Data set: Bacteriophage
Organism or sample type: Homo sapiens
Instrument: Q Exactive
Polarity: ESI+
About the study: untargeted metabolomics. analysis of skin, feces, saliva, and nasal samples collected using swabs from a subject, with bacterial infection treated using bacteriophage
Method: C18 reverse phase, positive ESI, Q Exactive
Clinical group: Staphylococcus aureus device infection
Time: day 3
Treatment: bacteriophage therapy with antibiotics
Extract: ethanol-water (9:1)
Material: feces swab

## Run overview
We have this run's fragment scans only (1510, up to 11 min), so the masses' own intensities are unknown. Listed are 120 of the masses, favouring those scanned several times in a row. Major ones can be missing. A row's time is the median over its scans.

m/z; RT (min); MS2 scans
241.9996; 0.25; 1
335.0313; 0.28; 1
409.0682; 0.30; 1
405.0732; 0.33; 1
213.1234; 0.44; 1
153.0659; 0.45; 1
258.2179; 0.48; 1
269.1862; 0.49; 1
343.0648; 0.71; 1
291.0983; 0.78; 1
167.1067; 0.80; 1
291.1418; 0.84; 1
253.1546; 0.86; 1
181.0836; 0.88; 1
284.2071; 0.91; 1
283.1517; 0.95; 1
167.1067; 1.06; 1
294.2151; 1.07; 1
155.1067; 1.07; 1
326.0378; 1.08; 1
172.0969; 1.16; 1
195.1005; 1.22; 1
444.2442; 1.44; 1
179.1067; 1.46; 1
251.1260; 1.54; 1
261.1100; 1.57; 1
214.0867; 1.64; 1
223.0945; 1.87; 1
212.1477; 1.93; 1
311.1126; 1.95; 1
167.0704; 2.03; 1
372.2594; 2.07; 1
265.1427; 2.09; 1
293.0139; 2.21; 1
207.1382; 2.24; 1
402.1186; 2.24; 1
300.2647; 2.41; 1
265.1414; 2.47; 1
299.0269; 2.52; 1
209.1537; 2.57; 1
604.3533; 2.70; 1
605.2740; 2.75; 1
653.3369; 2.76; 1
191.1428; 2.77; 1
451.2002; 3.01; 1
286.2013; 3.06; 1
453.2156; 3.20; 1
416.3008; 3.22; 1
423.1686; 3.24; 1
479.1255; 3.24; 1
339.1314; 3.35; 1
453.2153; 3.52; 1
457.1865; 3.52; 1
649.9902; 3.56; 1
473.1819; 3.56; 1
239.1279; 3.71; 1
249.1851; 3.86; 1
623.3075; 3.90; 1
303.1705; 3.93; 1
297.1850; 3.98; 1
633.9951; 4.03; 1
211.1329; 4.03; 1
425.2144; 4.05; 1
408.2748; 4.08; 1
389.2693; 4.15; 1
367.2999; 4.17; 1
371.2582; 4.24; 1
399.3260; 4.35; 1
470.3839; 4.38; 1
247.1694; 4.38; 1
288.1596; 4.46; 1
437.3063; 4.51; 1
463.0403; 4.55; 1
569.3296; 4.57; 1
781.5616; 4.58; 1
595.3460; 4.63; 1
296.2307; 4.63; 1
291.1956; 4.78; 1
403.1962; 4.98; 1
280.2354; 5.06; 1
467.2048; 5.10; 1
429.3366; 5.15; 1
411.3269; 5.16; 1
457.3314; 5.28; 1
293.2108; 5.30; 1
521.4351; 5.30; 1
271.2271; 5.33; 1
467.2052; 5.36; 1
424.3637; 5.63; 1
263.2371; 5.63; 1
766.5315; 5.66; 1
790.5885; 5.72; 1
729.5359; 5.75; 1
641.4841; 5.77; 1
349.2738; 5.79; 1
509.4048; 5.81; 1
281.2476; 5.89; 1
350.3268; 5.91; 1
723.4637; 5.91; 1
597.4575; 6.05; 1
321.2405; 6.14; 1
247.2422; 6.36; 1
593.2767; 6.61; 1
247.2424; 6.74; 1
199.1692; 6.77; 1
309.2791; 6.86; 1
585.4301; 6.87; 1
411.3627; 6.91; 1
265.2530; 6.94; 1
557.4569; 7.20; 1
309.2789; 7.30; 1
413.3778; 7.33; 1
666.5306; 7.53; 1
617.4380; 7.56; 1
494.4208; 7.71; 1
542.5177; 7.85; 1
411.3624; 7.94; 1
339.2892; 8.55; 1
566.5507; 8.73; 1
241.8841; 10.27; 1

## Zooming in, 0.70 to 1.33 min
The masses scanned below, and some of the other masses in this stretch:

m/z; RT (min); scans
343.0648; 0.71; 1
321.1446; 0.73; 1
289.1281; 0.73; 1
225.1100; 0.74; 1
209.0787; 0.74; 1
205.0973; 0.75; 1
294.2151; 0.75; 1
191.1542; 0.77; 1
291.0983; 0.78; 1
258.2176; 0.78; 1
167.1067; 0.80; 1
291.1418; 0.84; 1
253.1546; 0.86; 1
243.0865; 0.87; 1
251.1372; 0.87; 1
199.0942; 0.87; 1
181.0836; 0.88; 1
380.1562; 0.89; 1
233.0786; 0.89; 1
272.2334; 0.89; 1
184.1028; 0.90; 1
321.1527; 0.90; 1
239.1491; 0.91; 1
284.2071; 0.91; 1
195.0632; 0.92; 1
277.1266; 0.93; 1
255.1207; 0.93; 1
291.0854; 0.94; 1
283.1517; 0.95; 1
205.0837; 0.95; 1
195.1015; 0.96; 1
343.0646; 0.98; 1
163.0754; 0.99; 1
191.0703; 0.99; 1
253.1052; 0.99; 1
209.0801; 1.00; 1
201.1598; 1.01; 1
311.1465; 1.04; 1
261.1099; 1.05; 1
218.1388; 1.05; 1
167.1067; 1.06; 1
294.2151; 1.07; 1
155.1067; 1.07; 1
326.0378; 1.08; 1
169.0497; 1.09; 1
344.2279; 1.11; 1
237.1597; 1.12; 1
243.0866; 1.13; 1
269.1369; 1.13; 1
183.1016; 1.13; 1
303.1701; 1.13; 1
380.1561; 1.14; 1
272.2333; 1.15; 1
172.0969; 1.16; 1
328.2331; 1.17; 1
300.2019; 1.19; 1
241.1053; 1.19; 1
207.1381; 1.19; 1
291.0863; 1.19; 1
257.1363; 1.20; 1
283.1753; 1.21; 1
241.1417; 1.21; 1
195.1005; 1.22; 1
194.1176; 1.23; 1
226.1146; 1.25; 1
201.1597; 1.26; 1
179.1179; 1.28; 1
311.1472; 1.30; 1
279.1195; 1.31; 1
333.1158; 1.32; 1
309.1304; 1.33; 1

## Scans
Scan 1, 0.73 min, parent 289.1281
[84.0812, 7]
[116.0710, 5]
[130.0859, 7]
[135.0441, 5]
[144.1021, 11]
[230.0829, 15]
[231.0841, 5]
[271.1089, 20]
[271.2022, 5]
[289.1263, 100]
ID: Small ions: 144.1021 C7H14NO2+, 130.0859 C6H12NO2+, 116.0710 C5H10NO2+, 84.0812 C5H10N+. Commonly read as 84.0812 (lysine or pipecolate immonium), though other structures fit. No confident formula. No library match.

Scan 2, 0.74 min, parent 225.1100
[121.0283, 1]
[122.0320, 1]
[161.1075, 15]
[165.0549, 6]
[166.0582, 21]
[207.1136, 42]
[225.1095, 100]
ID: Ion formula probably C10H18NaO4+. The call may need more than this one scan.

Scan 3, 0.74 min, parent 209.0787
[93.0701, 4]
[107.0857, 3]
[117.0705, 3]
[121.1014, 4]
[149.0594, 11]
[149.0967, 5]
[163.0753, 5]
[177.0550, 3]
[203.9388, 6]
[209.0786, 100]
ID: Ion formula probably C9H14NaO4+. This scan alone may not settle the call.
Peak formulas, by exact mass: 93.0701 = C7H9+ (C2H5NaO4 lost) | 107.0857 = C8H11+ (CH3NaO4 lost) | 117.0705 = C9H9+ | 149.0594 = C9H9O2+ | 209.0786 = C9H14NaO4+ (precursor)

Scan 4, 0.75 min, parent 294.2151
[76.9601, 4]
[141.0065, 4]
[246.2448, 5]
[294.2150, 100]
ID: Composition C14H29N3NaO2+; not identified further. This ion alone may not settle the call.

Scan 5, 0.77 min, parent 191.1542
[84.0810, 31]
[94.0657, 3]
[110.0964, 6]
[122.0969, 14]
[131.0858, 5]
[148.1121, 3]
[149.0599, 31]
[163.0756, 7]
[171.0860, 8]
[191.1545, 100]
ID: Ion formula probably C12H19N2+.
Peak formulas, by exact mass: 84.0810 = C5H10N+ (C7H9N lost) | 94.0657 = C6H8N+ (C6H11N lost) | 110.0964 = C7H12N+ (C5H7N lost) | 122.0969 = C8H12N+ (C4H7N lost) | 131.0858 = C10H11+ (C2H8N2 lost) | 148.1121 = C10H14N+ (C2H5N lost) | 191.1545 = C12H19N2+ (precursor)

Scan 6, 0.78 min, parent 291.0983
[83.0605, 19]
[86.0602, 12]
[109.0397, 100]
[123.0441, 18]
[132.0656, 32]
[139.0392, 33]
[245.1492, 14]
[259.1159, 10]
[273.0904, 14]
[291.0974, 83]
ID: Candidate ion formulas, none certain: C14H15N2O5+ 0.81. The first would be C14H14N2O5 as [M+H]+. Assuming C14H15N2O5+: assigned product ions: 139.0392 C7H7O3+, 132.0656 C5H10NO3+, 123.0441 C7H7O2+, 109.0397 C5H5N2O+, 86.0602 C4H8NO+, 83.0605 C4H7N2+. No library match.

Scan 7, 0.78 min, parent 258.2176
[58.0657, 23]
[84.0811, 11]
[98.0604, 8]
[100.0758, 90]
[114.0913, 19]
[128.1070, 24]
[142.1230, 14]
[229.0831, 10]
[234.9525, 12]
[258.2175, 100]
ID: Ion C13H28N3O2+, likely [M+H]+ of C13H27N3O2; structure open.
Possible structures for C13H27N3O2 [M+H]+ (probability): CCCC(=O)NCCCCNCCCNC(C)=O (in silico), p=0.12 | CCCC(=O)NCCCNCCCCNC(C)=O (in silico), p=0.07 | other, p=0.81
Peak formulas, by exact mass: 58.0657 = C3H8N+ | 84.0811 = C5H10N+ (C8H18N2O2 lost) | 98.0604 = C5H8NO+ (C8H20N2O lost) | 100.0758 = C5H10NO+ (C8H18N2O lost) | 114.0913 = C6H12NO+ (C7H16N2O lost) | 128.1070 = C7H14NO+ (C6H14N2O lost) | 142.1230 = C8H16NO+ (C5H12N2O lost) | 258.2175 = C13H28N3O2+ (precursor)

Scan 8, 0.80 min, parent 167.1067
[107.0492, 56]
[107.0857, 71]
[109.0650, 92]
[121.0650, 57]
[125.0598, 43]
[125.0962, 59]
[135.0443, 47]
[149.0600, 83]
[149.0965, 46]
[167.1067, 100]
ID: Ion C10H15O2+, likely [M+H]+ of C10H14O2; structure open.
Peak formulas, by exact mass: 107.0492 = C7H7O+ (C3H8O lost) | 107.0857 = C8H11+ (C2H4O2 lost) | 109.0650 = C7H9O+ (C3H6O lost) | 121.0650 = C8H9O+ (C2H6O lost) | 125.0598 = C7H9O2+ (C3H6 lost) | 125.0962 = C8H13O+ (C2H2O lost) | 149.0965 = C10H13O+ (H2O lost) | 167.1067 = C10H15O2+ (precursor)

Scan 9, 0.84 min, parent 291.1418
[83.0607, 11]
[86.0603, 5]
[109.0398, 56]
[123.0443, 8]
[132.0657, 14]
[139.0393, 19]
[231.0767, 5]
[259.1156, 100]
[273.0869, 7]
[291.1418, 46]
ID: Precursor loses CH4O to 259.1156. Small ions: 132.0657 C5H10NO3+, 123.0443 C7H7O2+, 109.0398 C5H5N2O+, 83.0607 C4H7N2+. Candidate ion formulas, none certain: C9H19N6O5+ 0.09. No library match.

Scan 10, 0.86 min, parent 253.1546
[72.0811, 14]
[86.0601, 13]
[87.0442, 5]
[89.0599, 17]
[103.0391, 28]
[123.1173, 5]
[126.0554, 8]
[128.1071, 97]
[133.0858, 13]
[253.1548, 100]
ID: Ion formula probably C13H21N2O3+. This ion alone may not settle the call.
Peak formulas, by exact mass: 72.0811 = C4H10N+ (C9H11NO3 lost) | 86.0601 = C4H8NO+ (C9H13NO2 lost) | 87.0442 = C4H7O2+ (C9H14N2O lost) | 103.0391 = C4H7O3+ (C9H14N2 lost) | 123.1173 = C9H15+ (C4H6N2O3 lost) | 126.0554 = C6H8NO2+ (C7H13NO lost) | 128.1071 = C7H14NO+ (C6H7NO2 lost) | 253.1548 = C13H21N2O3+ (precursor)

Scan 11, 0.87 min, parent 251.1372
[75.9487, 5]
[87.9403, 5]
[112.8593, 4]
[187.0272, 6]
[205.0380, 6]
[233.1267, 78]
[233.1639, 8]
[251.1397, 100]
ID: Precursor loses H2O to 233.1267. Candidate ion formulas, none certain: C11H20N2NaO3+ 0.08. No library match.

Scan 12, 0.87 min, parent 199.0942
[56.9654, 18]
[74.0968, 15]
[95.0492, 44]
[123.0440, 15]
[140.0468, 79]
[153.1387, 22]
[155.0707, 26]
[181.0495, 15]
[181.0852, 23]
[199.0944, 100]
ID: Composition C8H16NaO4+; not identified further. This ion alone may not settle the call.

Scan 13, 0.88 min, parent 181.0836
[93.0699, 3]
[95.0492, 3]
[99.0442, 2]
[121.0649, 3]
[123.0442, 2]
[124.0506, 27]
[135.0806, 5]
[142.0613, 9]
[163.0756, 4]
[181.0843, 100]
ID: Ion formula probably C8H14NaO3+. Possibly formed in the source.

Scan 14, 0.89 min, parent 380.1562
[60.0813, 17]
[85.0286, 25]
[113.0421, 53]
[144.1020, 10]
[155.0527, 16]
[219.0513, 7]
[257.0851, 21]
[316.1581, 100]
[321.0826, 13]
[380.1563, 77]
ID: Precursor loses C3H9N to 321.0826. Small ions: 144.1020 C7H14NO2+, 85.0286 C4H5O2+, 60.0813 C3H10N+. Commonly read as 85.0286 (the acylcarnitine marker), though other structures fit. Candidate ion formulas, none certain: C16H30NO5S2+ 0.12. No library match.

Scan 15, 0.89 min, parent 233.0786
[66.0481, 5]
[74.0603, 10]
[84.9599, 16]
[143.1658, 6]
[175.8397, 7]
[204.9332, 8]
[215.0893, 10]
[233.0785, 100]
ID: Likely inorganic or metal-containing ion. This scan alone may not settle the call.

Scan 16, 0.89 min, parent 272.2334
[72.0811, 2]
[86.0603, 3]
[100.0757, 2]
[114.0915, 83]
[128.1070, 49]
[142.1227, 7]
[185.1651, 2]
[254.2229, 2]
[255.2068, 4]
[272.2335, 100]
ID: Composition C14H30N3O2+; not identified further.
Peak formulas, by exact mass: 114.0915 = C6H12NO+ (C8H18N2O lost) | 128.1070 = C7H14NO+ (C7H16N2O lost) | 142.1227 = C8H16NO+ (C6H14N2O lost) | 255.2068 = C14H27N2O2+ (NH3 lost) | 272.2335 = C14H30N3O2+ (precursor)

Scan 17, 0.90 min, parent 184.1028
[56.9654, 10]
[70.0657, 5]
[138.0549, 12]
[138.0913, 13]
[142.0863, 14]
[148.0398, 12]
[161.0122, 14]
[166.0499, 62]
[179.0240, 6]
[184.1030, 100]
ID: No confident formula. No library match.

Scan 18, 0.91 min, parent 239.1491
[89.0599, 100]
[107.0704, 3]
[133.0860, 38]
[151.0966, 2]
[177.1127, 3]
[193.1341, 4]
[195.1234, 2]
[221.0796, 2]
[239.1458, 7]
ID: Composition C10H23O6+; not identified further. Class: Organooxygen compounds. Possibly formed in the source.
Peak formulas, by exact mass: 89.0599 = C4H9O2+ (C6H14O4 lost) | 133.0860 = C6H13O3+ (C4H10O3 lost)

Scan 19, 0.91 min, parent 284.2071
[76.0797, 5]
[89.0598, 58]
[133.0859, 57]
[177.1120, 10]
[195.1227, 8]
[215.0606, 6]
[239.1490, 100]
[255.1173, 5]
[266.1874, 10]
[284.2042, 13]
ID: Tentatively 3,6,9,12,15-Pentaoxaheptadecan-1-ol, CCOCCOCCOCCOCCOCCO (C12H26O6, [M+NH4]+). Class: Organooxygen compounds.
Possible structures for C12H26O6 [M+NH4]+ (probability): 3,6,9,12,15-Pentaoxaheptadecan-1-ol, CCOCCOCCOCCOCCOCCO, p=0.53 | other, p=0.47
Peak formulas, by exact mass: 89.0598 = C4H9O2+ | 133.0859 = C6H13O3+ | 195.1227 = C8H19O5+ (C4H11NO lost) | 239.1490 = C10H23O6+ (C2H7N lost) | 284.2042 = C12H30NO6+ (precursor)

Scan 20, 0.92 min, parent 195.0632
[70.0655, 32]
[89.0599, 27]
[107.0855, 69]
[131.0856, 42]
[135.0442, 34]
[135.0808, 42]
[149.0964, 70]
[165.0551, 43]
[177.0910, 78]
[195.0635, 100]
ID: Small ions: 89.0599 C4H9O2+. Commonly read as 89.0599 (polyethylene glycol unit), though other structures fit. No confident formula. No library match.

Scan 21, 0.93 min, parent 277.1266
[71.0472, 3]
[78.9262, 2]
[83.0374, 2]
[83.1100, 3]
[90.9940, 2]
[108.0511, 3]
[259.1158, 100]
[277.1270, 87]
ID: Ion formula probably C10H22NaO7+. This scan alone may not settle the call.
Peak formulas, by exact mass: 259.1158 = C10H20NaO6+ (H2O lost) | 277.1270 = C10H22NaO7+ (precursor)

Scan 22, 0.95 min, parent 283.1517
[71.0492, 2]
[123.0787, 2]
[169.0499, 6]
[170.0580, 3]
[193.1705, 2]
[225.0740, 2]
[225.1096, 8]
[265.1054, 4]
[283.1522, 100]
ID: Ion formula probably C13H24NaO5+.

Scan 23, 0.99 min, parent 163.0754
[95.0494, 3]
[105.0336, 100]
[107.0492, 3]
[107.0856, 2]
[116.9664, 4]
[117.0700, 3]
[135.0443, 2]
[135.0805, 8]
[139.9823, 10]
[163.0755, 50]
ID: Composition C10H11O2+; not identified further.
Peak formulas, by exact mass: 105.0336 = C7H5O+ (C3H6O lost) | 135.0805 = C9H11O+ (CO lost) | 163.0755 = C10H11O2+ (precursor)

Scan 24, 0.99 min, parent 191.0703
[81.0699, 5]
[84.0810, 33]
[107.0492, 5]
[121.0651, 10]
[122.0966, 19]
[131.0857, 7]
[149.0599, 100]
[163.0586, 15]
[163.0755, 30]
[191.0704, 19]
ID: Precursor loses CO to 163.0755, C2H2O to 149.0599. Small ions: 131.0857 C10H11+, 121.0651 C8H9O+, 107.0492 C7H7O+, 84.0810 C5H10N+, 81.0699 C6H9+. Commonly read as 84.0810 (lysine or pipecolate immonium), though other structures fit. No confident formula. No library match.

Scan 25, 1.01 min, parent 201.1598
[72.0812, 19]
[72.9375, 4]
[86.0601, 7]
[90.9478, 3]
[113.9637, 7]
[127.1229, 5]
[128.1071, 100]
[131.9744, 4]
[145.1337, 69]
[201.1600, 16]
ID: Tentatively N-[4-(propanoylamino)butyl]propanamide, CCC(=O)NCCCCNC(=O)CC (C10H20N2O2, [M+H]+). Class: Carboxylic acids and derivatives.
Possible structures for C10H20N2O2 [M+H]+ (probability): N-[4-(propanoylamino)butyl]propanamide, CCC(=O)NCCCCNC(=O)CC, p=0.62 | other, p=0.38
Peak formulas, by exact mass: 72.0812 = C4H10N+ (C6H11NO2 lost) | 86.0601 = C4H8NO+ (C6H13NO lost) | 127.1229 = C7H15N2+ (C3H6O2 lost) | 128.1071 = C7H14NO+ (C3H7NO lost) | 145.1337 = C7H17N2O+ (C3H4O lost) | 201.1600 = C10H21N2O2+ (precursor)

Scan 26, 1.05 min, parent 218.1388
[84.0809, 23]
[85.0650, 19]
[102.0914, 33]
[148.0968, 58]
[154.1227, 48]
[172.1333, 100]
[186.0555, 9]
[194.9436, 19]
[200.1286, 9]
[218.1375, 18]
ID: Composition C10H20NO4+; not identified further. Class: Carboxylic acids and derivatives.
Peak formulas, by exact mass: 84.0809 = C5H10N+ (C5H10O4 lost) | 85.0650 = C5H9O+ (C5H11NO3 lost) | 102.0914 = C5H12NO+ (C5H8O3 lost) | 148.0968 = C6H14NO3+ (C4H6O lost) | 154.1227 = C9H16NO+ (CH2O2 + H2O lost) | 172.1333 = C9H18NO2+ (CH2O2 lost) | 200.1286 = C10H18NO3+ (H2O lost) | 218.1375 = C10H20NO4+ (precursor)

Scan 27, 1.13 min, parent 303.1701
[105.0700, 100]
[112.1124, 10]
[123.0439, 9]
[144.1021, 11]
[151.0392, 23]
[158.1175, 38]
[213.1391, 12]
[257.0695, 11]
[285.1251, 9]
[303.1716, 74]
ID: Ion formula probably C17H23N2O3+.
Peak formulas, by exact mass: 105.0700 = C8H9+ (C9H14N2O3 lost) | 112.1124 = C7H14N+ (C10H9NO3 lost) | 123.0439 = C7H7O2+ (C10H16N2O lost) | 144.1021 = C7H14NO2+ (C10H9NO lost) | 151.0392 = C8H7O3+ (C9H16N2 lost) | 158.1175 = C8H16NO2+ (C9H7NO lost) | 213.1391 = C14H17N2+ (C3H6O3 lost) | 303.1716 = C17H23N2O3+ (precursor)

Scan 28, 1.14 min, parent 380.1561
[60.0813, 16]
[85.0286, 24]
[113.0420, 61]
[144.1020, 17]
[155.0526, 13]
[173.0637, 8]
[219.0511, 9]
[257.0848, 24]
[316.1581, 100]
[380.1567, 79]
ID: Small ions: 144.1020 C7H14NO2+, 85.0286 C4H5O2+, 60.0813 C3H10N+. Commonly read as 85.0286 (the acylcarnitine marker), though other structures fit. Candidate ion formulas, none certain: C16H30NO5S2+ 0.10. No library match.

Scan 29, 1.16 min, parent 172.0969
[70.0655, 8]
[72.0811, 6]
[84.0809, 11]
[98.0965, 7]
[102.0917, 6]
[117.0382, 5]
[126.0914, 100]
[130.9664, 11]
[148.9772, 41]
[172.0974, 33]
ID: Composition C8H14NO3+; not identified further.
Peak formulas, by exact mass: 70.0655 = C4H8N+ (C4H6O3 lost) | 72.0811 = C4H10N+ (C4H4O3 lost) | 84.0809 = C5H10N+ (C3H4O3 lost) | 98.0965 = C6H12N+ (C2H2O3 lost) | 102.0917 = C5H12NO+ (C3H2O2 lost) | 126.0914 = C7H12NO+ (CH2O2 lost) | 172.0974 = C8H14NO3+ (precursor)

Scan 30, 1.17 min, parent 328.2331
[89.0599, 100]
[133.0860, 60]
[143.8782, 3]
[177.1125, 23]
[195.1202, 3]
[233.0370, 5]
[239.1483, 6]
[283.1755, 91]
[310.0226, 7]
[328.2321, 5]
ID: Tentatively CCOCCOCCOCCOCCOCCOCCO (C14H30O7, [M+NH4]+). Class: Organooxygen compounds.
Possible structures for C14H30O7 [M+NH4]+ (probability): CCOCCOCCOCCOCCOCCOCCO, p=0.63 | other, p=0.37
Peak formulas, by exact mass: 89.0599 = C4H9O2+ | 133.0860 = C6H13O3+ | 177.1125 = C8H17O4+ | 239.1483 = C10H23O6+ (C4H11NO lost) | 283.1755 = C12H27O7+ (C2H7N lost) | 328.2321 = C14H34NO7+ (precursor)

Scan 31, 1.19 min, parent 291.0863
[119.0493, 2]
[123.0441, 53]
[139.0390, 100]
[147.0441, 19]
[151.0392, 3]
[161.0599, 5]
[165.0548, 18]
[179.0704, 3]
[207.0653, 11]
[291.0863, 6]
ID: [M+H]+, C15H14O6, Oc1cc(O)c2c(c1)OC(c1ccc(O)c(O)c1)C(O)C2, epicatechin [level 2] Could also be 3`,4,4`,5,7-Pentahydroxyflavan (Oc1cc(O)c2c(c1)OC(c1ccc(O)c(O)c1)CC2O). Class: Phenylpropanoids and polyketides / Flavonoids.
Peak formulas, by exact mass: 119.0493 = C8H7O+ (C7H8O5 lost) | 123.0441 = C7H7O2+ (C8H8O4 lost) | 139.0390 = C7H7O3+ (C8H8O3 lost) | 147.0441 = C9H7O2+ (C6H8O4 lost) | 151.0392 = C8H7O3+ (C7H8O3 lost) | 161.0599 = C10H9O2+ (C5H6O4 lost) | 165.0548 = C9H9O3+ (C6H6O3 lost) | 179.0704 = C10H11O3+ (C5H4O3 lost) | 207.0653 = C11H11O4+ (C4H4O2 lost) | 291.0863 = C15H15O6+ (precursor)

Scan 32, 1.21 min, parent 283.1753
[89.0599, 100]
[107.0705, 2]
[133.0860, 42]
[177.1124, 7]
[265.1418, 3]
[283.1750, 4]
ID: Level 2: Hexaethylene glycol | C12H26O7 | [M+H]+ | OCCOCCOCCOCCOCCOCCO. Class: Organic oxygen compounds > Organooxygen compounds.
Peak formulas, by exact mass: 89.0599 = C4H9O2+ (*CCOCCO) | 133.0860 = C6H13O3+ (*CCOCCOCCO) | 177.1124 = C8H17O4+ (*CCOCCOCCOCCO) | 283.1750 = C12H27O7+ (precursor)

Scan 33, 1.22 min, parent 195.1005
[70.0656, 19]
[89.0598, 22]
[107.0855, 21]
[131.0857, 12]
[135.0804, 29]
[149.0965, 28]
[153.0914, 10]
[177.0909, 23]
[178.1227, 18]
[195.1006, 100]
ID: Precursor loses H2O to 177.0909, C2H4O2 to 135.0804. Small ions: 153.0914 C9H13O2+, 149.0965 C10H13O+, 135.0804 C9H11O+, 131.0857 C10H11+, 107.0855 C8H11+, 89.0598 C4H9O2+, 70.0656 C4H8N+. Commonly read as 89.0598 (polyethylene glycol unit), 70.0656 (proline immonium), though other structures fit. No confident formula. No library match.

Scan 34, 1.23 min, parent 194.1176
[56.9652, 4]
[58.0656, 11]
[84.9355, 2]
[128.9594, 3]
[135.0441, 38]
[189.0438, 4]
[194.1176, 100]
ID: Ion C11H16NO2+, likely [M+H]+ of C11H15NO2; structure open.
Possible structures for C11H15NO2 [M+H]+ (probability): pentyl pyridine-4-carboxylate, CCCCCOC(=O)c1ccncc1, p=0.22 | other, p=0.78
Peak formulas, by exact mass: 58.0656 = C3H8N+ (C8H8O2 lost) | 135.0441 = C8H7O2+ (C3H9N lost) | 194.1176 = C11H16NO2+ (precursor)

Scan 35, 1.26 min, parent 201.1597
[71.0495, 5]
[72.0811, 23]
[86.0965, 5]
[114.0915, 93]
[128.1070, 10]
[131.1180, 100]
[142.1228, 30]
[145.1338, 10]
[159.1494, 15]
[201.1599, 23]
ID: Ion C10H21N2O2+, likely [M+H]+ of C10H20N2O2; structure open.
Peak formulas, by exact mass: 71.0495 = C4H7O+ (C6H14N2O lost) | 72.0811 = C4H10N+ (C6H11NO2 lost) | 86.0965 = C5H12N+ (C5H9NO2 lost) | 114.0915 = C6H12NO+ (C4H9NO lost) | 128.1070 = C7H14NO+ (C3H7NO lost) | 131.1180 = C6H15N2O+ (C4H6O lost) | 142.1228 = C8H16NO+ (C2H5NO lost) | 145.1338 = C7H17N2O+ (C3H4O lost) | 159.1494 = C8H19N2O+ (C2H2O lost) | 201.1599 = C10H21N2O2+ (precursor)

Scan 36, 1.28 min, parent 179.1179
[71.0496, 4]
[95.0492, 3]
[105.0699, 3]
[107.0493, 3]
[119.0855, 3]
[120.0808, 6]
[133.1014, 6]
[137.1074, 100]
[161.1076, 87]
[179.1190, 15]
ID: Composition C10H15N2O+; not identified further. Class: Benzene and substituted derivatives.
Peak formulas, by exact mass: 120.0808 = C8H10N+ (C2H5NO lost) | 137.1074 = C8H13N2+ (C2H2O lost) | 161.1076 = C10H13N2+ (H2O lost) | 179.1190 = C10H15N2O+ (precursor)

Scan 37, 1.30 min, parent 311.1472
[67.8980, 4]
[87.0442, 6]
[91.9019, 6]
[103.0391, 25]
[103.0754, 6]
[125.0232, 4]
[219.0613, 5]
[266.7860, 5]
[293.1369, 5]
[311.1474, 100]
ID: Ion formula probably C14H24NaO6+. This scan alone may not settle the call.
Peak formulas, by exact mass: 87.0442 = C4H7O2+ | 103.0391 = C4H7O3+ | 103.0754 = C5H11O2+ | 125.0232 = C6H5O3+ | 293.1369 = C14H22NaO5+ (H2O lost) | 311.1474 = C14H24NaO6+ (precursor)

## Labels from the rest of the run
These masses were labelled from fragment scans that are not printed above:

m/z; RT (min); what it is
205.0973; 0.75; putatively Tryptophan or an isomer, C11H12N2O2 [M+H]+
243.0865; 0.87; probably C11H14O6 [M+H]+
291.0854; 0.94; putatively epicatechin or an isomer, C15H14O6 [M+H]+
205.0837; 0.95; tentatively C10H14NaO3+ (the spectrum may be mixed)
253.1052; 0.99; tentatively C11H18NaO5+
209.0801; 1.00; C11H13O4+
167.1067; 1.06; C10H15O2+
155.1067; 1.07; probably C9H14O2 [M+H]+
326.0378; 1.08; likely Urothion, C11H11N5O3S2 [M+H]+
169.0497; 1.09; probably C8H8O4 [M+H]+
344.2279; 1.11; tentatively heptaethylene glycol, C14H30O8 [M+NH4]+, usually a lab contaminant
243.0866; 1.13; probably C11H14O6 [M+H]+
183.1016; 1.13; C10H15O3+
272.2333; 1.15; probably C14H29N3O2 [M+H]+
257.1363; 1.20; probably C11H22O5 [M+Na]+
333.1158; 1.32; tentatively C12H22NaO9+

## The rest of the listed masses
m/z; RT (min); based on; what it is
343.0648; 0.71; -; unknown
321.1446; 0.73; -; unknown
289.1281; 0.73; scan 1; unknown
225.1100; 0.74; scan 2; tentatively C10H18NaO4+
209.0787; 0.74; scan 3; tentatively C9H14NaO4+
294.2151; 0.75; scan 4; probably C14H29N3NaO2+
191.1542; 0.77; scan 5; tentatively C12H19N2+
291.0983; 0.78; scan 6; unknown
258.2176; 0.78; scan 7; probably C13H27N3O2 [M+H]+
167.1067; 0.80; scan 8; probably C10H14O2 [M+H]+
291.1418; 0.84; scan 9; unknown
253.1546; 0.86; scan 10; tentatively C13H21N2O3+
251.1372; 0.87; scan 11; unknown
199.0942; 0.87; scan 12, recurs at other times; probably C8H16NaO4+ (perhaps background, or a peak's tail)
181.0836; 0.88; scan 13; tentatively C8H14NaO3+
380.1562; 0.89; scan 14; unknown
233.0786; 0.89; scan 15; probably an inorganic or metal-containing ion
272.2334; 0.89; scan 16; C14H30N3O2+
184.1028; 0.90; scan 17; unknown
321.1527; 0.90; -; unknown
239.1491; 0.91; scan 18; C10H23O6+
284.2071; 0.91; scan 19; tentatively 3,6,9,12,15-Pentaoxaheptadecan-1-ol, C12H26O6 [M+NH4]+, usually a lab contaminant
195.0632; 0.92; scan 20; unknown
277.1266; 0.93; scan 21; tentatively C10H22NaO7+
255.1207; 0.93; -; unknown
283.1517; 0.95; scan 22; tentatively C13H24NaO5+
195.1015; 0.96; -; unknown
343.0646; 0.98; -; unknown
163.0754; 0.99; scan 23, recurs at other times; C10H11O2+ (perhaps background, or a peak's tail)
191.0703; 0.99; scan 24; unknown
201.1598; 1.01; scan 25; tentatively N-[4-(propanoylamino)butyl]propanamide, C10H20N2O2 [M+H]+
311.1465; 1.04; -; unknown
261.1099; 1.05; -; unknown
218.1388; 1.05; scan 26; C10H20NO4+
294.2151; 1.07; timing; probably [M+Na]+ of the molecule that gives 272.2333 (C14H29N3O2)
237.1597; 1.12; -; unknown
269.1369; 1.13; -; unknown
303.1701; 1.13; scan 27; tentatively C17H23N2O3+
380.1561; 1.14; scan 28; unknown
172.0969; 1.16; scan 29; C8H14NO3+
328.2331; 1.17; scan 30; tentatively CCOCCOCCOCCOCCOCCOCCO, C14H30O7 [M+NH4]+, usually a lab contaminant
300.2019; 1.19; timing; probably [M+NH4]+ of the molecule that gives 283.1753 (putatively Hexaethylene glycol), usually a lab contaminant
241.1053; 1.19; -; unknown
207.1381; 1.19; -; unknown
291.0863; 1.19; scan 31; putatively epicatechin or an isomer, C15H14O6 [M+H]+
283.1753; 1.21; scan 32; putatively Hexaethylene glycol, C12H26O7 [M+H]+, usually a lab contaminant
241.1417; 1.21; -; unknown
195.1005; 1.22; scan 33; unknown
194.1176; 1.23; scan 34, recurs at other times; probably C11H15NO2 [M+H]+ (perhaps background, or a peak's tail)
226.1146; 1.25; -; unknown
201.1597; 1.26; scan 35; probably C10H20N2O2 [M+H]+
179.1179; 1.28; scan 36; C10H15N2O+
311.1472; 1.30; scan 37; tentatively C14H24NaO6+
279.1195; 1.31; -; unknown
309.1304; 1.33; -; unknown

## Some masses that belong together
- At 1.15 min, 2 masses probably come from one molecule, C14H29N3O2: 272.2333 [M+H]+ and 294.2151 [M+Na]+.
- At 1.21 min, 2 masses probably come from one molecule, putatively Hexaethylene glycol (C12H26O7), usually a lab contaminant: 283.1753 [M+H]+ and 300.2019 [M+NH4]+.